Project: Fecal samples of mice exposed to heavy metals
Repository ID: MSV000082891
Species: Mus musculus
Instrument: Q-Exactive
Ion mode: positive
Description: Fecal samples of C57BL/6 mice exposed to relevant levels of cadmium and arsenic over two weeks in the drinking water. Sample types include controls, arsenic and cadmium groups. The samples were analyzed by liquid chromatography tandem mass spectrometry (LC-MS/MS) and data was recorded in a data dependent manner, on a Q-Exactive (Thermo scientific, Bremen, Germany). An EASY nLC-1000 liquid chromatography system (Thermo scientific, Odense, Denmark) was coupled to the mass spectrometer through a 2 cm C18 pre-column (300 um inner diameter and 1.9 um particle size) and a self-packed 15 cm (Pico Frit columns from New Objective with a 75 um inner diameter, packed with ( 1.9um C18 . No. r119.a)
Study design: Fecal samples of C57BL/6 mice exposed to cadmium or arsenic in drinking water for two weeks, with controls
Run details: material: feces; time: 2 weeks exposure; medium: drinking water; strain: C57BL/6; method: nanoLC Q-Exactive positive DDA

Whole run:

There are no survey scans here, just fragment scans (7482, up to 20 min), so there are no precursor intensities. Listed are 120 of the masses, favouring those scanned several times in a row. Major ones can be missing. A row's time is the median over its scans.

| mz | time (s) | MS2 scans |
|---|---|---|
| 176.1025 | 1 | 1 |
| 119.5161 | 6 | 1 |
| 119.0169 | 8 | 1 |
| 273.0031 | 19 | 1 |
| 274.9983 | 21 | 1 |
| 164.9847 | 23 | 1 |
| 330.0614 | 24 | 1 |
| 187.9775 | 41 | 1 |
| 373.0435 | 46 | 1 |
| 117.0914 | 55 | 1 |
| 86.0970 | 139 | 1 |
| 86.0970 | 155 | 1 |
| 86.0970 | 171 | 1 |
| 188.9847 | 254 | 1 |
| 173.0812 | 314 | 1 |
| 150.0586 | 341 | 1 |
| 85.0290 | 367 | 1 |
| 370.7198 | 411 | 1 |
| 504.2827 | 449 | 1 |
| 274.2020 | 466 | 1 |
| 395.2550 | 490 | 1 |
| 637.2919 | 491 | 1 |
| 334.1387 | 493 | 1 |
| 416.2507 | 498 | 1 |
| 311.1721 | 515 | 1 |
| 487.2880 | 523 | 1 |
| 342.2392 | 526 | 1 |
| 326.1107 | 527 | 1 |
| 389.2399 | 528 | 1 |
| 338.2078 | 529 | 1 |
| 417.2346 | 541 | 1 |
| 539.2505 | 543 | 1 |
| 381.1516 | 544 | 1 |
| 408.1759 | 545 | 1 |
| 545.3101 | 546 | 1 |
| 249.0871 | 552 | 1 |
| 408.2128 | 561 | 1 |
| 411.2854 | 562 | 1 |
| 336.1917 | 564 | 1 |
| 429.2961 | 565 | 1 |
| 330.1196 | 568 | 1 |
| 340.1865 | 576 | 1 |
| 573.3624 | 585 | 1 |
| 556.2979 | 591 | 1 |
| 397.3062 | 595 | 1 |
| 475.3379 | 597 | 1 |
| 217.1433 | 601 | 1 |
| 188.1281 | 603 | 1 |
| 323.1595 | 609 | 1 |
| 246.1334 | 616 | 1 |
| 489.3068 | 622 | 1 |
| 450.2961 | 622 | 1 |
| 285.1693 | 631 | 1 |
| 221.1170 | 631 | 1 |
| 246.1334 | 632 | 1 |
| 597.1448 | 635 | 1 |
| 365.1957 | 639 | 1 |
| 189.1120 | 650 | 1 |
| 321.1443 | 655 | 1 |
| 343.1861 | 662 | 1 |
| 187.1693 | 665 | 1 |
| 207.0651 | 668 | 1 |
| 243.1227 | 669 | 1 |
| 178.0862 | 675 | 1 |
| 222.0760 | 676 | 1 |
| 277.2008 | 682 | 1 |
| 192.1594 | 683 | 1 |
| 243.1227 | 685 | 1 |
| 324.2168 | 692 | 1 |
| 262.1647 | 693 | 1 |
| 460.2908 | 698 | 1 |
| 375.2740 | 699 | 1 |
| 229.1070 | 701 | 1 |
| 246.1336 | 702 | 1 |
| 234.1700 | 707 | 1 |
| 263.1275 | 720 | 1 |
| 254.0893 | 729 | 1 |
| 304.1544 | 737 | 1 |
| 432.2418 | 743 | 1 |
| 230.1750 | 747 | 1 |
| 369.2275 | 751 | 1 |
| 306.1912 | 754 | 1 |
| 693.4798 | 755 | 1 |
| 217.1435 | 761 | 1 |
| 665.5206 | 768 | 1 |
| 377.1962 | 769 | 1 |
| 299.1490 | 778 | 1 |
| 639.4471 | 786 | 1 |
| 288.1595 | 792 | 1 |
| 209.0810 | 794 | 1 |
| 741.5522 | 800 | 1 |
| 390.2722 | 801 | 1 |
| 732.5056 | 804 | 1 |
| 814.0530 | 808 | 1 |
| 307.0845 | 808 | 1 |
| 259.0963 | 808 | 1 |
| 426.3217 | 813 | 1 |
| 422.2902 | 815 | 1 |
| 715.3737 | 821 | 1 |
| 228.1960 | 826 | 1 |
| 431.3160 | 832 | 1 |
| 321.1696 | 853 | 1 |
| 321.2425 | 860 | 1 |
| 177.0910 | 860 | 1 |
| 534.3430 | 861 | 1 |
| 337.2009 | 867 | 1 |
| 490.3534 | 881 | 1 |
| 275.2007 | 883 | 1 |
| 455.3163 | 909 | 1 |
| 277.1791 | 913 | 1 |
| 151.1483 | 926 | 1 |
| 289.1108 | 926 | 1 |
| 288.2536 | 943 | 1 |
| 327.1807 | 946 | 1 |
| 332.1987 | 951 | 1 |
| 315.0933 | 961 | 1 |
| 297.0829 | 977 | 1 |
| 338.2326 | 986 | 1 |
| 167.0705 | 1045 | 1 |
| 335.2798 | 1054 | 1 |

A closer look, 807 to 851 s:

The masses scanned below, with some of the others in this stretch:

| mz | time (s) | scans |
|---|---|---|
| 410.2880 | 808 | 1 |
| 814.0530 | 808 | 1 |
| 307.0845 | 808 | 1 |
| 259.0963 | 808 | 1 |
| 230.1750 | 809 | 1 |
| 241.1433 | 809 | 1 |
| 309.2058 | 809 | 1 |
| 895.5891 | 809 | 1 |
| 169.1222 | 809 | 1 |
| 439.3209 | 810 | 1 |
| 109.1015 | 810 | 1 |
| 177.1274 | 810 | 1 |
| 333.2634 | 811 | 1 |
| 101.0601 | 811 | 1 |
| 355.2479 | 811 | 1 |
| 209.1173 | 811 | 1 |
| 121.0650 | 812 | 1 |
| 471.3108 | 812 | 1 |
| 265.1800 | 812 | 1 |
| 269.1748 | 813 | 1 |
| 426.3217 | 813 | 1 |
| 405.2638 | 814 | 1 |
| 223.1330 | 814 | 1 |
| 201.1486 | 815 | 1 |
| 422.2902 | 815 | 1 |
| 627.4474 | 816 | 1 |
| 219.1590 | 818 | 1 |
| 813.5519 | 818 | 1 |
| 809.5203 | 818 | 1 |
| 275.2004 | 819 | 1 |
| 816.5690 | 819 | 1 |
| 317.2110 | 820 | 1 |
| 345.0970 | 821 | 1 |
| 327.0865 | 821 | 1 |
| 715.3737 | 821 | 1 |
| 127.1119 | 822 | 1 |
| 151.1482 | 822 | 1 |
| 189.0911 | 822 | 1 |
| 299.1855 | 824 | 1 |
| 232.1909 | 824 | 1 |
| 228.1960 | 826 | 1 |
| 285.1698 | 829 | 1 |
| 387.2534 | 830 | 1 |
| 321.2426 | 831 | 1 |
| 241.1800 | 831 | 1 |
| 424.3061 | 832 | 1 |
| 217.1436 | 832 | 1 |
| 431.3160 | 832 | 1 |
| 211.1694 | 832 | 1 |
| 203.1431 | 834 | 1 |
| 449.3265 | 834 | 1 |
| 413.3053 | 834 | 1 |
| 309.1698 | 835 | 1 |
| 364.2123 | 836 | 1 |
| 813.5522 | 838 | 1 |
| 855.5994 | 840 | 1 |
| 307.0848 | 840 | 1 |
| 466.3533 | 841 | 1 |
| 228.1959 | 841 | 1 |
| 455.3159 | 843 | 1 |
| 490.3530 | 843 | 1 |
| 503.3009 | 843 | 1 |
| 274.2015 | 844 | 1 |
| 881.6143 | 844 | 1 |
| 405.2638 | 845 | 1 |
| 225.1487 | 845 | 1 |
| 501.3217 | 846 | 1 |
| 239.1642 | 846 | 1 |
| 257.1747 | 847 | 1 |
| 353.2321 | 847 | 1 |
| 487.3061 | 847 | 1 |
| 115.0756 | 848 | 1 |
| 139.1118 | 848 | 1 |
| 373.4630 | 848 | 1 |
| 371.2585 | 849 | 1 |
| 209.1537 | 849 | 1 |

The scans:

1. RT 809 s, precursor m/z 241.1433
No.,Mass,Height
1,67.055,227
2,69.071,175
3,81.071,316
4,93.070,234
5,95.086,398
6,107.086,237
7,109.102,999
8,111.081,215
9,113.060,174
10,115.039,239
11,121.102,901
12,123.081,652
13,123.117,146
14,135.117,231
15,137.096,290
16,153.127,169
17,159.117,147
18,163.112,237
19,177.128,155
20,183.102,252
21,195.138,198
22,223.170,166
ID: Ion formula C13H21O4+; adduct and structure open.
Fragment ions: 67.055 C5H7+; 69.071 C5H9+; 81.071 C6H9+; 93.070 C7H9+; 95.086 C7H11+; 107.086 C8H11+; 109.102 C8H13+; 111.081 C7H11O+; 113.060 C6H9O2+; 115.039 C5H7O3+; 121.102 C9H13+; 123.081 C8H11O+; 123.117 C9H15+; 135.117 C10H15+; 137.096 C9H13O+; 153.127 C10H17O+ (loss of C3H4O3); 159.117 C12H15+; 163.112 C11H15O+ (loss of C2H6O3); 177.128 C12H17O+ (loss of CH2O2 + H2O); 183.102 C10H15O3+ (loss of C3H6O); 195.138 C12H19O2+ (loss of CH2O2)

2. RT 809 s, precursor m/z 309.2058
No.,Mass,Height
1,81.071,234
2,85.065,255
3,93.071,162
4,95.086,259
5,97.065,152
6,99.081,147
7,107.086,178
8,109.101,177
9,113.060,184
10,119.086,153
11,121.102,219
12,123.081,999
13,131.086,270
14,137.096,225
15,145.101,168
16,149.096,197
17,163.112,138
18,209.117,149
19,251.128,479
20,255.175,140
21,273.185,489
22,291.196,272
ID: Ion formula C18H29O4+; adduct and structure open.
Fragment ions: 81.071 C6H9+; 85.065 C5H9O+; 93.071 C7H9+; 95.086 C7H11+; 97.065 C6H9O+; 99.081 C6H11O+; 107.086 C8H11+; 109.101 C8H13+; 113.060 C6H9O2+; 119.086 C9H11+; 121.102 C9H13+; 123.081 C8H11O+; 131.086 C10H11+; 137.096 C9H13O+; 145.101 C11H13+; 149.096 C10H13O+; 163.112 C11H15O+; 209.117 C12H17O3+; 251.128 C14H19O4+ (loss of C4H10); 255.175 C18H23O+ (loss of 3 H2O); 273.185 C18H25O2+ (loss of 2 H2O); 291.196 C18H27O3+ (loss of H2O)

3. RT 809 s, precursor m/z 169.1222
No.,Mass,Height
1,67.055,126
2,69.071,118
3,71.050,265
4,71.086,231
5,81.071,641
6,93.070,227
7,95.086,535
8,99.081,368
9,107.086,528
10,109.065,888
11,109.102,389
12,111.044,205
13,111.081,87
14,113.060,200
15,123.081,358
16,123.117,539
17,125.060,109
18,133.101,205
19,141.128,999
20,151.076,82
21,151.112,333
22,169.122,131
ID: Ion formula C10H17O2+; adduct and structure open.
Fragment ions: 67.055 C5H7+; 69.071 C5H9+; 71.050 C4H7O+ (loss of C6H10O); 71.086 C5H11+ (loss of C5H6O2); 81.071 C6H9+ (loss of C4H8O2); 93.070 C7H9+ (loss of C3H8O2); 95.086 C7H11+ (loss of C3H6O2); 99.081 C6H11O+ (loss of C4H6O); 107.086 C8H11+ (loss of C2H6O2); 109.065 C7H9O+ (loss of C3H8O); 109.102 C8H13+ (loss of C2H4O2); 111.044 C6H7O2+ (loss of C4H10); 111.081 C7H11O+ (loss of C3H6O); 113.060 C6H9O2+ (loss of C4H8); 123.081 C8H11O+ (loss of C2H6O); 123.117 C9H15+ (loss of CH2O2); 125.060 C7H9O2+ (loss of C3H8); 133.101 C10H13+ (loss of 2 H2O); 141.128 C9H17O+ (loss of CO); 151.112 C10H15O+ (loss of H2O); 169.122 precursor

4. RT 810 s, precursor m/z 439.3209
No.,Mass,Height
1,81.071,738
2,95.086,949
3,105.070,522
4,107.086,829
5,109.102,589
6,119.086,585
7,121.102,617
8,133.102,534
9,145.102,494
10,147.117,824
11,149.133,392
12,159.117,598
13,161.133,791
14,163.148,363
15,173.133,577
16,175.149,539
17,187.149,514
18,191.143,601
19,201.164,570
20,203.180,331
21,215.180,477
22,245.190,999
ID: Ion formula C29H43O3+; adduct and structure open. This scan alone may not settle the call.
Fragment ions: 81.071 C6H9+; 95.086 C7H11+; 105.070 C8H9+; 107.086 C8H11+; 109.102 C8H13+; 119.086 C9H11+; 121.102 C9H13+; 133.102 C10H13+; 145.102 C11H13+; 147.117 C11H15+; 149.133 C11H17+; 159.117 C12H15+; 161.133 C12H17+; 163.148 C12H19+; 173.133 C13H17+; 175.149 C13H19+; 187.149 C14H19+; 191.143 C13H19O+; 201.164 C15H21+; 203.180 C15H23+; 215.180 C16H23+; 245.190 C17H25O+

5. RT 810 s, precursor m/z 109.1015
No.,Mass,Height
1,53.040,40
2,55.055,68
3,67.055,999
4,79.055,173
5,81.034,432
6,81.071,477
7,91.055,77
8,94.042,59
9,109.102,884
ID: Ion formula C8H13+; adduct and structure open.
Fragment ions: 53.040 C4H5+ (loss of C4H8); 55.055 C4H7+ (loss of C4H6); 67.055 C5H7+ (loss of C3H6); 79.055 C6H7+ (loss of C2H6); 81.071 C6H9+ (loss of C2H4); 109.102 precursor

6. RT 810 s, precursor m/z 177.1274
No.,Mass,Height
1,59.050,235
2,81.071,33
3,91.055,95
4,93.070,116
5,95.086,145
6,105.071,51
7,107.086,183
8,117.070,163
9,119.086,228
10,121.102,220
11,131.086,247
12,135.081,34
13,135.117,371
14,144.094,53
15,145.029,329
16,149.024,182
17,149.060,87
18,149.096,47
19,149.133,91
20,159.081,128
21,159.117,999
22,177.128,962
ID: Ion formula C12H17O+; adduct and structure open.
Fragment ions: 59.050 C3H7O+; 91.055 C7H7+ (loss of C5H10O); 93.070 C7H9+ (loss of C5H8O); 95.086 C7H11+ (loss of C5H6O); 105.071 C8H9+ (loss of C4H8O); 107.086 C8H11+ (loss of C4H6O); 117.070 C9H9+ (loss of C3H8O); 119.086 C9H11+ (loss of C3H6O); 121.102 C9H13+ (loss of C3H4O); 131.086 C10H11+ (loss of C2H6O); 135.117 C10H15+ (loss of C2H2O); 149.096 C10H13O+ (loss of C2H4); 149.133 C11H17+ (loss of CO); 159.117 C12H15+ (loss of H2O); 177.128 precursor

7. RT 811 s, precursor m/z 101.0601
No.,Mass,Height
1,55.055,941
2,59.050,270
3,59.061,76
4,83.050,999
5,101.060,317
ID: Ion formula C5H9O2+; adduct and structure open. Class: Lactones.
Fragment ions: 55.055 C4H7+ (loss of CH2O2); 59.050 C3H7O+ (loss of C2H2O); 83.050 C5H7O+ (loss of H2O); 101.060 precursor

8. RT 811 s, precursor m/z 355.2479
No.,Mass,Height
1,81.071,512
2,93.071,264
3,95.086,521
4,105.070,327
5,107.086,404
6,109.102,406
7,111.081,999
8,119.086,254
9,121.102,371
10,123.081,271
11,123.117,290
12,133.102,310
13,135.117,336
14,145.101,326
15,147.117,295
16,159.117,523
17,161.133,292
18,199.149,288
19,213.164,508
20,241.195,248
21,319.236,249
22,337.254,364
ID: Tentative composition C20H35O5+.
Fragment ions: 81.071 C6H9+; 93.071 C7H9+; 95.086 C7H11+; 105.070 C8H9+; 107.086 C8H11+; 109.102 C8H13+; 111.081 C7H11O+; 119.086 C9H11+; 121.102 C9H13+; 123.081 C8H11O+; 123.117 C9H15+; 133.102 C10H13+; 135.117 C10H15+; 145.101 C11H13+; 147.117 C11H15+; 159.117 C12H15+; 161.133 C12H17+; 241.195 C18H25+

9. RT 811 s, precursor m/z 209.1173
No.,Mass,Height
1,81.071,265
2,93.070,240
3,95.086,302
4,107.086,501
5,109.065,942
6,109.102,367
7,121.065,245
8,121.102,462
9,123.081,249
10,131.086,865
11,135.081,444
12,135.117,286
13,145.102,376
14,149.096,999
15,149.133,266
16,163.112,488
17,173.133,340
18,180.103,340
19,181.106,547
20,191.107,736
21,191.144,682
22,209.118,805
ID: Ion formula C12H17O3+; adduct and structure open.
Fragment ions: 81.071 C6H9+; 93.070 C7H9+; 95.086 C7H11+; 107.086 C8H11+; 109.065 C7H9O+; 109.102 C8H13+; 121.065 C8H9O+ (loss of C4H8O2); 121.102 C9H13+ (loss of C3H4O3); 123.081 C8H11O+ (loss of C4H6O2); 131.086 C10H11+ (loss of C2H6O3); 135.081 C9H11O+ (loss of C3H6O2); 135.117 C10H15+ (loss of C2H2O3); 145.102 C11H13+ (loss of CH2O2 + H2O); 149.096 C10H13O+ (loss of C2H4O2); 163.112 C11H15O+ (loss of CH2O2); 191.107 C12H15O2+ (loss of H2O); 209.118 precursor

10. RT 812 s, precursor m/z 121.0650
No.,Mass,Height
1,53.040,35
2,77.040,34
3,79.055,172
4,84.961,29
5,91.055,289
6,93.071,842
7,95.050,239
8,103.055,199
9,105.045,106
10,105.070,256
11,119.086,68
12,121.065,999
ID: Ion formula C8H9O+; adduct and structure open. Class: Benzene and substituted derivatives.
Fragment ions: 53.040 C4H5+ (loss of C4H4O); 77.040 C6H5+ (loss of C2H4O); 79.055 C6H7+ (loss of C2H2O); 91.055 C7H7+ (loss of CH2O); 93.071 C7H9+ (loss of CO); 95.050 C6H7O+ (loss of C2H2); 103.055 C8H7+ (loss of H2O); 121.065 precursor

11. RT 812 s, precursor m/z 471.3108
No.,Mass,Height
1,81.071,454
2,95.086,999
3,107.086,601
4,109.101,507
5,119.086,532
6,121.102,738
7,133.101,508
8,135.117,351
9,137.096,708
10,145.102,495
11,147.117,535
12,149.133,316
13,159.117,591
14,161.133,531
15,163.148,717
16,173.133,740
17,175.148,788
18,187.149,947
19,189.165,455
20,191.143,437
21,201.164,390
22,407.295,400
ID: Likely formula C29H42O5 ([M+H]+, ion C29H43O5+).
Fragment ions: 81.071 C6H9+; 95.086 C7H11+; 107.086 C8H11+; 109.101 C8H13+; 119.086 C9H11+; 121.102 C9H13+; 133.101 C10H13+; 135.117 C10H15+; 137.096 C9H13O+; 145.102 C11H13+; 147.117 C11H15+; 149.133 C11H17+; 159.117 C12H15+; 161.133 C12H17+; 163.148 C12H19+; 173.133 C13H17+; 175.148 C13H19+; 187.149 C14H19+; 189.165 C14H21+; 191.143 C13H19O+; 201.164 C15H21+; 407.295 C28H39O2+ (loss of CH2O2 + H2O)

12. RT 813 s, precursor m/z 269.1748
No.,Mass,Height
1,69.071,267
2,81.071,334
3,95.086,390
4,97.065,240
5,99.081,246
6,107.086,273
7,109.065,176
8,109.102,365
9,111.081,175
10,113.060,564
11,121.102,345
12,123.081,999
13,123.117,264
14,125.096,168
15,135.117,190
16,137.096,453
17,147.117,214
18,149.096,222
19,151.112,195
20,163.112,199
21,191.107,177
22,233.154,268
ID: Ion formula C15H25O4+; adduct and structure open.
Fragment ions: 69.071 C5H9+; 81.071 C6H9+; 95.086 C7H11+; 97.065 C6H9O+; 99.081 C6H11O+; 107.086 C8H11+; 109.065 C7H9O+; 109.102 C8H13+; 111.081 C7H11O+; 113.060 C6H9O2+; 121.102 C9H13+; 123.081 C8H11O+; 123.117 C9H15+; 125.096 C8H13O+; 135.117 C10H15+; 137.096 C9H13O+; 147.117 C11H15+; 149.096 C10H13O+; 151.112 C10H15O+; 163.112 C11H15O+; 191.107 C12H15O2+; 233.154 C15H21O2+ (loss of 2 H2O)

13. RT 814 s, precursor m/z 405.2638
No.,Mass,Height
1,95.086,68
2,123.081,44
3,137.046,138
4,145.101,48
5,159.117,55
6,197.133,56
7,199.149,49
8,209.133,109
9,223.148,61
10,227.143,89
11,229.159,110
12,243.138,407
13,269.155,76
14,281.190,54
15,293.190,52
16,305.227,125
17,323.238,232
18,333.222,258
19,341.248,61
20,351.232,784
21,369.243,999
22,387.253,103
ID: Likely formula C24H36O5 ([M+H]+, ion C24H37O5+). Class: Steroids and steroid derivatives.
Chance of each structure for C24H36O5 [M+H]+: 12alpha-hydroxy-3,7-diketocholanic acid, CC(CCC(=O)O)C1CCC2C3C(=O)CC4CC(=O)CCC4(C)C3CC(O)C12C (0.15); 3alpha,12alpha-Dihydroxy-6-oxo-5beta-chol-7-en-24-oic Acid, CC(CCC(=O)O)C1CCC2C3=CC(=O)C4CC(O)CCC4(C)C3CC(O)C21C (0.09); 6,7-diketolithocholic acid, CC(CCC(=O)O)C1CCC2C3C(=O)C(=O)C4CC(O)CCC4(C)C3CCC12C (0.04); 3alpha-Hydroxy-1,7-dioxo-5beta-cholan-24-oic Acid, CC(CCC(=O)O)C1CCC2C3C(=O)CC4CC(O)CC(=O)C4(C)C3CCC12C (0.04); 2beta,3beta-Dihydroxy-6-oxo-5alpha-chol-7-en-24-oic acid, CC(CCC(=O)O)C1CCC2C3=CC(=O)C4CC(O)C(O)CC4(C)C3CCC21C (0.03); none of these (0.65)
Fragment ions: 95.086 C7H11+; 123.081 C8H11O+; 145.101 C11H13+; 159.117 C12H15+; 197.133 C15H17+; 199.149 C15H19+; 209.133 C16H17+; 227.143 C16H19O+; 229.159 C16H21O+; 243.138 C16H19O2+; 293.190 C21H25O+; 305.227 C23H29+; 323.238 C23H31O+; 333.222 C24H29O+; 341.248 C23H33O2+ (loss of CH2O2 + H2O); 351.232 C24H31O2+ (loss of 3 H2O); 369.243 C24H33O3+ (loss of 2 H2O); 387.253 C24H35O4+ (loss of H2O)

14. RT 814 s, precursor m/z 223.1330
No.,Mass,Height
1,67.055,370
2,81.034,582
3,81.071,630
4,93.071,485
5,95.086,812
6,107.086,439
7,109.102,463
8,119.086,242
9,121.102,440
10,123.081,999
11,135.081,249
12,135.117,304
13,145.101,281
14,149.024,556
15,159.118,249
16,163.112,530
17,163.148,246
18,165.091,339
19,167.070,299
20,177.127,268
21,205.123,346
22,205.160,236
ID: Ion formula C13H19O3+; adduct and structure open.
Fragment ions: 67.055 C5H7+; 81.034 C5H5O+; 81.071 C6H9+; 93.071 C7H9+; 95.086 C7H11+; 107.086 C8H11+; 109.102 C8H13+; 119.086 C9H11+; 121.102 C9H13+; 123.081 C8H11O+; 135.081 C9H11O+ (loss of C4H8O2); 135.117 C10H15+ (loss of C3H4O3); 145.101 C11H13+ (loss of C2H6O3); 159.118 C12H15+ (loss of CH2O2 + H2O); 163.112 C11H15O+ (loss of C2H4O2); 165.091 C10H13O2+ (loss of C3H6O); 167.070 C9H11O3+ (loss of C4H8); 177.127 C12H17O+ (loss of CH2O2); 205.123 C13H17O2+ (loss of H2O)

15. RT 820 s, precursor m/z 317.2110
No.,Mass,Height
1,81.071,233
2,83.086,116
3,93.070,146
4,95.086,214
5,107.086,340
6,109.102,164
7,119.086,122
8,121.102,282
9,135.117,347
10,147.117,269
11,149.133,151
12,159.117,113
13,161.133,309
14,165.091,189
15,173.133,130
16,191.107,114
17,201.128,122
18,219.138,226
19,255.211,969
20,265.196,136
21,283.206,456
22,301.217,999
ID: Ion formula C20H29O3+; adduct and structure open.
Fragment ions: 81.071 C6H9+; 83.086 C6H11+; 93.070 C7H9+; 95.086 C7H11+; 107.086 C8H11+; 109.102 C8H13+; 119.086 C9H11+; 121.102 C9H13+; 135.117 C10H15+; 147.117 C11H15+; 149.133 C11H17+; 159.117 C12H15+; 161.133 C12H17+; 165.091 C10H13O2+; 173.133 C13H17+; 191.107 C12H15O2+; 201.128 C14H17O+; 219.138 C14H19O2+ (loss of C6H10O); 255.211 C19H27+ (loss of CH2O3)

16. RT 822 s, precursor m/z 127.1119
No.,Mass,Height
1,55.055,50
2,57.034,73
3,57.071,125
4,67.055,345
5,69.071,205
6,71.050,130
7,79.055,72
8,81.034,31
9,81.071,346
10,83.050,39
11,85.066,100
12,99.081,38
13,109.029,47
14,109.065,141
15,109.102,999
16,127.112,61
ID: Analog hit: FA 9:2 | [M+H]+ | delta -27.9949 | -CO. Likely C8H14O, observed as [M+H]+. The link is tentative.
Fragment ions: 55.055 C4H7+ (loss of C4H8O); 57.034 C3H5O+ (loss of C5H10); 57.071 C4H9+ (loss of C4H6O); 67.055 C5H7+ (loss of C3H8O); 69.071 C5H9+ (loss of C3H6O); 71.050 C4H7O+ (loss of C4H8); 79.055 C6H7+; 81.071 C6H9+ (loss of C2H6O); 85.066 C5H9O+ (loss of C3H6); 99.081 C6H11O+ (loss of C2H4); 109.102 C8H13+ (loss of H2O); 127.112 precursor

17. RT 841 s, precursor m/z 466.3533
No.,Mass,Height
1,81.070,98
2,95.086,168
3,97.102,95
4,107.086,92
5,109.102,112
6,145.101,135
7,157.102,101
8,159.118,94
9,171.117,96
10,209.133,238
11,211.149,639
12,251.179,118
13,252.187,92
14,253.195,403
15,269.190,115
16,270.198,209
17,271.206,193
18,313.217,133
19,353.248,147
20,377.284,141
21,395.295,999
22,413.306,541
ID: Likely formula C27H44O5 ([M+NH4]+, ion C27H48NO5+). Class: Steroids and steroid derivatives.
Chance of each structure for C27H44O5 [M+NH4]+: 7beta,12alpha-Dihydroxy-3-oxo-5beta-cholestan-26-oic acid, CC(CCCC(C)C1CCC2C3C(O)CC4CC(=O)CCC4(C)C3CC(O)C12C)C(=O)O (0.09); CC(C)CC1(O)CC(C)C2C1C(=O)C1C3C(O)C(O)C4CC(O)CCC4(C)C3CCC12C (0.04); none of these (0.87)
Fragment ions: 81.070 C6H9+; 95.086 C7H11+; 97.102 C7H13+; 107.086 C8H11+; 109.102 C8H13+; 145.101 C11H13+; 157.102 C12H13+; 159.118 C12H15+; 171.117 C13H15+; 209.133 C16H17+; 211.149 C16H19+; 251.179 C19H23+; 253.195 C19H25+; 353.248 C24H33O2+; 377.284 C27H37O+; 395.295 C27H39O2+; 413.306 C27H41O3+ (loss of 2 H2O + NH3)

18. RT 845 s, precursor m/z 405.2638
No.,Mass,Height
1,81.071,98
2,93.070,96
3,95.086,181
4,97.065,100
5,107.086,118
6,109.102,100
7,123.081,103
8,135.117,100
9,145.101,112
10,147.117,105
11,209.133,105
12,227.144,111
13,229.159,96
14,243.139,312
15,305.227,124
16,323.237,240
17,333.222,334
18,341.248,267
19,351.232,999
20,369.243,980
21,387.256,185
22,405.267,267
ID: Likely formula C24H36O5 ([M+H]+, ion C24H37O5+). Class: Steroids and steroid derivatives.
Chance of each structure for C24H36O5 [M+H]+: 12alpha-hydroxy-3,7-diketocholanic acid, CC(CCC(=O)O)C1CCC2C3C(=O)CC4CC(=O)CCC4(C)C3CC(O)C12C (0.15); 3alpha,12alpha-Dihydroxy-6-oxo-5beta-chol-7-en-24-oic Acid, CC(CCC(=O)O)C1CCC2C3=CC(=O)C4CC(O)CCC4(C)C3CC(O)C21C (0.09); 6,7-diketolithocholic acid, CC(CCC(=O)O)C1CCC2C3C(=O)C(=O)C4CC(O)CCC4(C)C3CCC12C (0.04); 3alpha-Hydroxy-1,7-dioxo-5beta-cholan-24-oic Acid, CC(CCC(=O)O)C1CCC2C3C(=O)CC4CC(O)CC(=O)C4(C)C3CCC12C (0.04); 2beta,3beta-Dihydroxy-6-oxo-5alpha-chol-7-en-24-oic acid, CC(CCC(=O)O)C1CCC2C3=CC(=O)C4CC(O)C(O)CC4(C)C3CCC21C (0.03); none of these (0.65)
Fragment ions: 81.071 C6H9+; 93.070 C7H9+; 95.086 C7H11+; 97.065 C6H9O+; 107.086 C8H11+; 109.102 C8H13+; 123.081 C8H11O+; 135.117 C10H15+; 145.101 C11H13+; 147.117 C11H15+; 209.133 C16H17+; 227.144 C16H19O+; 229.159 C16H21O+; 243.139 C16H19O2+; 305.227 C23H29+; 323.237 C23H31O+; 333.222 C24H29O+; 341.248 C23H33O2+ (loss of CH2O2 + H2O); 351.232 C24H31O2+ (loss of 3 H2O); 369.243 C24H33O3+ (loss of 2 H2O); 387.256 C24H35O4+ (loss of H2O); 405.267 precursor

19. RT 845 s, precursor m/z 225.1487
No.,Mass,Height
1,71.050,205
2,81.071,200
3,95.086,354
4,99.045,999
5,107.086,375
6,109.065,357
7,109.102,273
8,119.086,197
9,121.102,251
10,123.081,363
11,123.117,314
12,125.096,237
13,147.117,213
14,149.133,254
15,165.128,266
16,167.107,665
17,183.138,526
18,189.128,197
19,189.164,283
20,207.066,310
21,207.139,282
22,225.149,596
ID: Ion formula C13H21O3+; adduct and structure open.
Fragment ions: 71.050 C4H7O+; 81.071 C6H9+; 95.086 C7H11+; 99.045 C5H7O2+; 107.086 C8H11+; 109.065 C7H9O+; 109.102 C8H13+; 119.086 C9H11+; 121.102 C9H13+; 123.081 C8H11O+; 123.117 C9H15+; 125.096 C8H13O+; 147.117 C11H15+ (loss of C2H6O3); 149.133 C11H17+ (loss of C2H4O3); 165.128 C11H17O+ (loss of C2H4O2); 167.107 C10H15O2+ (loss of C3H6O); 183.138 C11H19O2+ (loss of C2H2O); 189.128 C13H17O+ (loss of 2 H2O); 207.139 C13H19O2+ (loss of H2O); 225.149 precursor

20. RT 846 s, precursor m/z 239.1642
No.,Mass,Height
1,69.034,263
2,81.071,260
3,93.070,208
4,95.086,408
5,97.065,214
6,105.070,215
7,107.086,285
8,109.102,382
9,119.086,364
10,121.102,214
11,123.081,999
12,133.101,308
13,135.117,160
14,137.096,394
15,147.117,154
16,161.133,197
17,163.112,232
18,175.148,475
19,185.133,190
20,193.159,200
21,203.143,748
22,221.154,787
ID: Ion formula C14H23O3+; adduct and structure open.
Fragment ions: 69.034 C4H5O+; 81.071 C6H9+; 93.070 C7H9+; 95.086 C7H11+; 97.065 C6H9O+; 105.070 C8H9+; 107.086 C8H11+; 109.102 C8H13+; 119.086 C9H11+; 121.102 C9H13+; 123.081 C8H11O+; 133.101 C10H13+; 135.117 C10H15+; 137.096 C9H13O+; 147.117 C11H15+ (loss of C3H8O3); 161.133 C12H17+ (loss of C2H6O3); 163.112 C11H15O+ (loss of C3H8O2); 175.148 C13H19+ (loss of CH2O2 + H2O); 185.133 C14H17+ (loss of 3 H2O); 193.159 C13H21O+ (loss of CH2O2); 203.143 C14H19O+ (loss of 2 H2O); 221.154 C14H21O2+ (loss of H2O)

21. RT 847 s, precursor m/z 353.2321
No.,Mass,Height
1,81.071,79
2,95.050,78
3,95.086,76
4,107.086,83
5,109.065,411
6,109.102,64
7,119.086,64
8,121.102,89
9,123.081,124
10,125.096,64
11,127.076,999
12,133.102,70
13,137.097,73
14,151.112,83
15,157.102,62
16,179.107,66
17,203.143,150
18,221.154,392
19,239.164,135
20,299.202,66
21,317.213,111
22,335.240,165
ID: Ion formula C20H33O5+; adduct and structure open.
Fragment ions: 81.071 C6H9+; 95.050 C6H7O+; 95.086 C7H11+; 107.086 C8H11+; 109.065 C7H9O+; 109.102 C8H13+; 119.086 C9H11+; 121.102 C9H13+; 123.081 C8H11O+; 125.096 C8H13O+; 127.076 C7H11O2+; 133.102 C10H13+; 137.097 C9H13O+; 151.112 C10H15O+; 157.102 C12H13+; 179.107 C11H15O2+; 203.143 C14H19O+; 221.154 C14H21O2+; 299.202 C20H27O2+ (loss of 3 H2O); 317.213 C20H29O3+ (loss of 2 H2O)

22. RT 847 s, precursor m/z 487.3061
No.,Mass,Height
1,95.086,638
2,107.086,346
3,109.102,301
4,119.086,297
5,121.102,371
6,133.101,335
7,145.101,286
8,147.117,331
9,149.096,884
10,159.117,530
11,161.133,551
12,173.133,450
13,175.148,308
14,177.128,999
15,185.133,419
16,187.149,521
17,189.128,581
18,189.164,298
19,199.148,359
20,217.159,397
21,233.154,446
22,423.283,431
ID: Tentative composition C29H43O6+.
Fragment ions: 95.086 C7H11+; 107.086 C8H11+; 109.102 C8H13+; 119.086 C9H11+; 121.102 C9H13+; 133.101 C10H13+; 145.101 C11H13+; 147.117 C11H15+; 149.096 C10H13O+; 159.117 C12H15+; 161.133 C12H17+; 173.133 C13H17+; 175.148 C13H19+; 177.128 C12H17O+; 185.133 C14H17+; 187.149 C14H19+; 189.128 C13H17O+; 189.164 C14H21+; 199.148 C15H19+; 217.159 C15H21O+; 233.154 C15H21O2+

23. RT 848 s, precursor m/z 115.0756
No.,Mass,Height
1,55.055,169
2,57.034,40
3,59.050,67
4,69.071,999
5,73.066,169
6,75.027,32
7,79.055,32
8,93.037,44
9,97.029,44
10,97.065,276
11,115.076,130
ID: Ion formula C6H11O2+; adduct and structure open. Class: Lactones.
Fragment ions: 55.055 C4H7+ (loss of C2H4O2); 57.034 C3H5O+ (loss of C3H6O); 59.050 C3H7O+ (loss of C3H4O); 69.071 C5H9+ (loss of CH2O2); 73.066 C4H9O+ (loss of C2H2O); 97.065 C6H9O+ (loss of H2O); 115.076 precursor

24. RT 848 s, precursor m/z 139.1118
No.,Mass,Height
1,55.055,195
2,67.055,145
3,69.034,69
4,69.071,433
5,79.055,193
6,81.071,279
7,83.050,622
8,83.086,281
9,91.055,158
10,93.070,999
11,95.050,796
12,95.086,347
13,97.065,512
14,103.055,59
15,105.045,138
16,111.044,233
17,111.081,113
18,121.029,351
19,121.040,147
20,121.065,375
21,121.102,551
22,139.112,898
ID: Ion formula C9H15O+; adduct and structure open.
Fragment ions: 55.055 C4H7+ (loss of C5H8O); 67.055 C5H7+ (loss of C4H8O); 69.034 C4H5O+ (loss of C5H10); 69.071 C5H9+ (loss of C4H6O); 79.055 C6H7+ (loss of C3H8O); 81.071 C6H9+ (loss of C3H6O); 83.050 C5H7O+ (loss of C4H8); 83.086 C6H11+ (loss of C3H4O); 91.055 C7H7+; 93.070 C7H9+ (loss of C2H6O); 95.050 C6H7O+ (loss of C3H8); 95.086 C7H11+ (loss of C2H4O); 97.065 C6H9O+ (loss of C3H6); 111.081 C7H11O+ (loss of C2H4); 121.102 C9H13+ (loss of H2O); 139.112 precursor

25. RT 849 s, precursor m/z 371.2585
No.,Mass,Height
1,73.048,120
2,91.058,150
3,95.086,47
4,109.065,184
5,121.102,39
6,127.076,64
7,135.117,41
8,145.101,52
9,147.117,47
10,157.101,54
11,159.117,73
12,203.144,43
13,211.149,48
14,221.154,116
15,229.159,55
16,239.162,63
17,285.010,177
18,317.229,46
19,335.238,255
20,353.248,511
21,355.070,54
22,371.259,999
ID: Ion formula C24H35O3+; adduct and structure open. Class: Steroids and steroid derivatives. May be an in-source fragment.
Fragment ions: 95.086 C7H11+; 109.065 C7H9O+; 121.102 C9H13+; 127.076 C7H11O2+; 135.117 C10H15+; 145.101 C11H13+; 147.117 C11H15+; 157.101 C12H13+; 159.117 C12H15+; 203.144 C14H19O+; 211.149 C16H19+; 221.154 C14H21O2+; 229.159 C16H21O+; 317.229 C24H29+ (loss of 3 H2O); 335.238 C24H31O+ (loss of 2 H2O); 353.248 C24H33O2+ (loss of H2O); 371.259 precursor

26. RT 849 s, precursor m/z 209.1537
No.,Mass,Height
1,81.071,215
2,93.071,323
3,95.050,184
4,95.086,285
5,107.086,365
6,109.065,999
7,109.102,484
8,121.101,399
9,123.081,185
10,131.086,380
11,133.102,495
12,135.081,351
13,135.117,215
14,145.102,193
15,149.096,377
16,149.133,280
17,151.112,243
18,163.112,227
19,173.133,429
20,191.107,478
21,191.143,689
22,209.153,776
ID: Ion formula C13H21O2+; adduct and structure open.
Fragment ions: 81.071 C6H9+; 93.071 C7H9+; 95.050 C6H7O+; 95.086 C7H11+; 107.086 C8H11+; 109.065 C7H9O+; 109.102 C8H13+; 121.101 C9H13+ (loss of C4H8O2); 123.081 C8H11O+ (loss of C5H10O); 131.086 C10H11+; 133.102 C10H13+ (loss of C3H8O2); 135.081 C9H11O+ (loss of C4H10O); 135.117 C10H15+ (loss of C3H6O2); 145.102 C11H13+; 149.096 C10H13O+ (loss of C3H8O); 149.133 C11H17+ (loss of C2H4O2); 151.112 C10H15O+ (loss of C3H6O); 163.112 C11H15O+ (loss of C2H6O); 173.133 C13H17+ (loss of 2 H2O); 191.143 C13H19O+ (loss of H2O); 209.153 precursor

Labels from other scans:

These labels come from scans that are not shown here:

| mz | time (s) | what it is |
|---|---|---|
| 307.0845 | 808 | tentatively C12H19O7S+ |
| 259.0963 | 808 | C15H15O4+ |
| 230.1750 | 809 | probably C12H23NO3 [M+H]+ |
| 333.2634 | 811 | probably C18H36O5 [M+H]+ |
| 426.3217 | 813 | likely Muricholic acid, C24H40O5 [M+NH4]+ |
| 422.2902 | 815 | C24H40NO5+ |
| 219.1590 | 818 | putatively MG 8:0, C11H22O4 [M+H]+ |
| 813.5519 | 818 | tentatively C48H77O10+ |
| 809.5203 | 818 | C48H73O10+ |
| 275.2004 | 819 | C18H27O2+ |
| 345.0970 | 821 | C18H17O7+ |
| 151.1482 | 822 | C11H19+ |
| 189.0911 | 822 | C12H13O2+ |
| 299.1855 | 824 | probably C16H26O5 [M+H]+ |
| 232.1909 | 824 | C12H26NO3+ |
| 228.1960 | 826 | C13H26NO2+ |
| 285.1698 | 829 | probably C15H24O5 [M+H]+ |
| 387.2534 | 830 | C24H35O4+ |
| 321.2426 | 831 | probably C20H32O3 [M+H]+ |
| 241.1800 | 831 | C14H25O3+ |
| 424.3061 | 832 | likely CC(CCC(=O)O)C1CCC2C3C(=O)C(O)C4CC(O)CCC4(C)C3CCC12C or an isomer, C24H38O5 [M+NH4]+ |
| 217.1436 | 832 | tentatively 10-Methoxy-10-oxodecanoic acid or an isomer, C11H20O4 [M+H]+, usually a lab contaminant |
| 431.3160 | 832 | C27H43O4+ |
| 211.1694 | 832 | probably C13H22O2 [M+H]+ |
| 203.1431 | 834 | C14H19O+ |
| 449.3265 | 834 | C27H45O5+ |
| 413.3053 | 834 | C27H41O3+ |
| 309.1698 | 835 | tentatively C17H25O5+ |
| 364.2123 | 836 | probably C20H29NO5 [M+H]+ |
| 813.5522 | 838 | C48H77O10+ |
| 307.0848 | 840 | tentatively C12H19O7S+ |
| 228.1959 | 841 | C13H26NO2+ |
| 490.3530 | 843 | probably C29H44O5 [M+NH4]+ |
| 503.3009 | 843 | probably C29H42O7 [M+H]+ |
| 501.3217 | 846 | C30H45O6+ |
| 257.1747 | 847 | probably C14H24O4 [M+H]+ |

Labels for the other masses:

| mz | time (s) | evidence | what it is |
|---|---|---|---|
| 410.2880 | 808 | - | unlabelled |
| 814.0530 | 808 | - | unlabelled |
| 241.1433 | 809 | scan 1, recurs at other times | C13H21O4+ (perhaps background, or a peak's tail) |
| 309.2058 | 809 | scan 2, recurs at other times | C18H29O4+ (perhaps background, or a peak's tail) |
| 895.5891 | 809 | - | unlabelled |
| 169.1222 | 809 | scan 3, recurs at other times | C10H17O2+ (perhaps background, or a peak's tail) |
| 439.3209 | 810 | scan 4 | probably C29H43O3+ |
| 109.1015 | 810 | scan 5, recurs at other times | C8H13+ (perhaps background, or a peak's tail) |
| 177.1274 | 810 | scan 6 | C12H17O+ |
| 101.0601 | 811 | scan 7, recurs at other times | C5H9O2+ (perhaps background, or a peak's tail) |
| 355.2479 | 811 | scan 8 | tentatively C20H35O5+ |
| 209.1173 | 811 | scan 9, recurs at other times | C12H17O3+ (perhaps background, or a peak's tail) |
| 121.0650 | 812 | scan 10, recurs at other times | C8H9O+ (perhaps background, or a peak's tail) |
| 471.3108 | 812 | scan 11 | probably C29H42O5 [M+H]+ |
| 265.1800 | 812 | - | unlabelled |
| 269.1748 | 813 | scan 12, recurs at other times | C15H25O4+ (perhaps background, or a peak's tail) |
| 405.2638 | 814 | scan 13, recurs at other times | probably C24H36O5 [M+H]+ (perhaps background, or a peak's tail) |
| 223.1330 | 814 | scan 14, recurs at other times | C13H19O3+ (perhaps background, or a peak's tail) |
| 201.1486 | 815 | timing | probably [M+H-H2O]+ of the molecule that gives 219.1590 (putatively MG 8:0) |
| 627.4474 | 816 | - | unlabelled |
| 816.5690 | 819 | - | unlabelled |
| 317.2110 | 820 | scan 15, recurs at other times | C20H29O3+ (perhaps background, or a peak's tail) |
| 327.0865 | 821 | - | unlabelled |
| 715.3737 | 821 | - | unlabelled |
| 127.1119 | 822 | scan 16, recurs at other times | probably C8H14O [M+H]+ (perhaps background, or a peak's tail) |
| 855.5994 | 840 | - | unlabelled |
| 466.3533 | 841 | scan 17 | probably C27H44O5 [M+NH4]+ |
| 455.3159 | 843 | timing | probably [M+H-H2O]+ of the molecule that gives 490.3530 (C29H44O5) |
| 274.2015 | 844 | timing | probably [M+NH4]+ of the molecule that gives 257.1747 (C14H24O4) |
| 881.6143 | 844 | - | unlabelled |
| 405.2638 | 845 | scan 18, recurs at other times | probably C24H36O5 [M+H]+ (perhaps background, or a peak's tail) |
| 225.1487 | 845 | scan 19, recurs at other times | C13H21O3+ (perhaps background, or a peak's tail) |
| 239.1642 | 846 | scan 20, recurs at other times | C14H23O3+ (perhaps background, or a peak's tail) |
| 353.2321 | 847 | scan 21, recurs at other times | C20H33O5+ (perhaps background, or a peak's tail) |
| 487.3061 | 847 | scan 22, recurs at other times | tentatively C29H43O6+ (perhaps background, or a peak's tail) |
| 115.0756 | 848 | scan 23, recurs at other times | C6H11O2+ (perhaps background, or a peak's tail) |
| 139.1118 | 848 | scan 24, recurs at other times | C9H15O+ (perhaps background, or a peak's tail) |
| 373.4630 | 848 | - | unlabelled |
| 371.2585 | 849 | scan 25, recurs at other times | C24H35O3+ (perhaps background, or a peak's tail) |
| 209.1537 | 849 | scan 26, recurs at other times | C13H21O2+ (perhaps background, or a peak's tail) |

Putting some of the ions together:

- At 818 s, 2 masses probably come from one molecule, putatively MG 8:0 (C11H22O4): 219.1590 [M+H]+ and 201.1486 [M+H-H2O]+.
- At 843 s, 2 masses probably come from one molecule, C29H44O5: 490.3530 [M+NH4]+ and 455.3159 [M+H-H2O]+.
- At 847 s, 2 masses probably come from one molecule, C14H24O4: 257.1747 [M+H]+ and 274.2015 [M+NH4]+.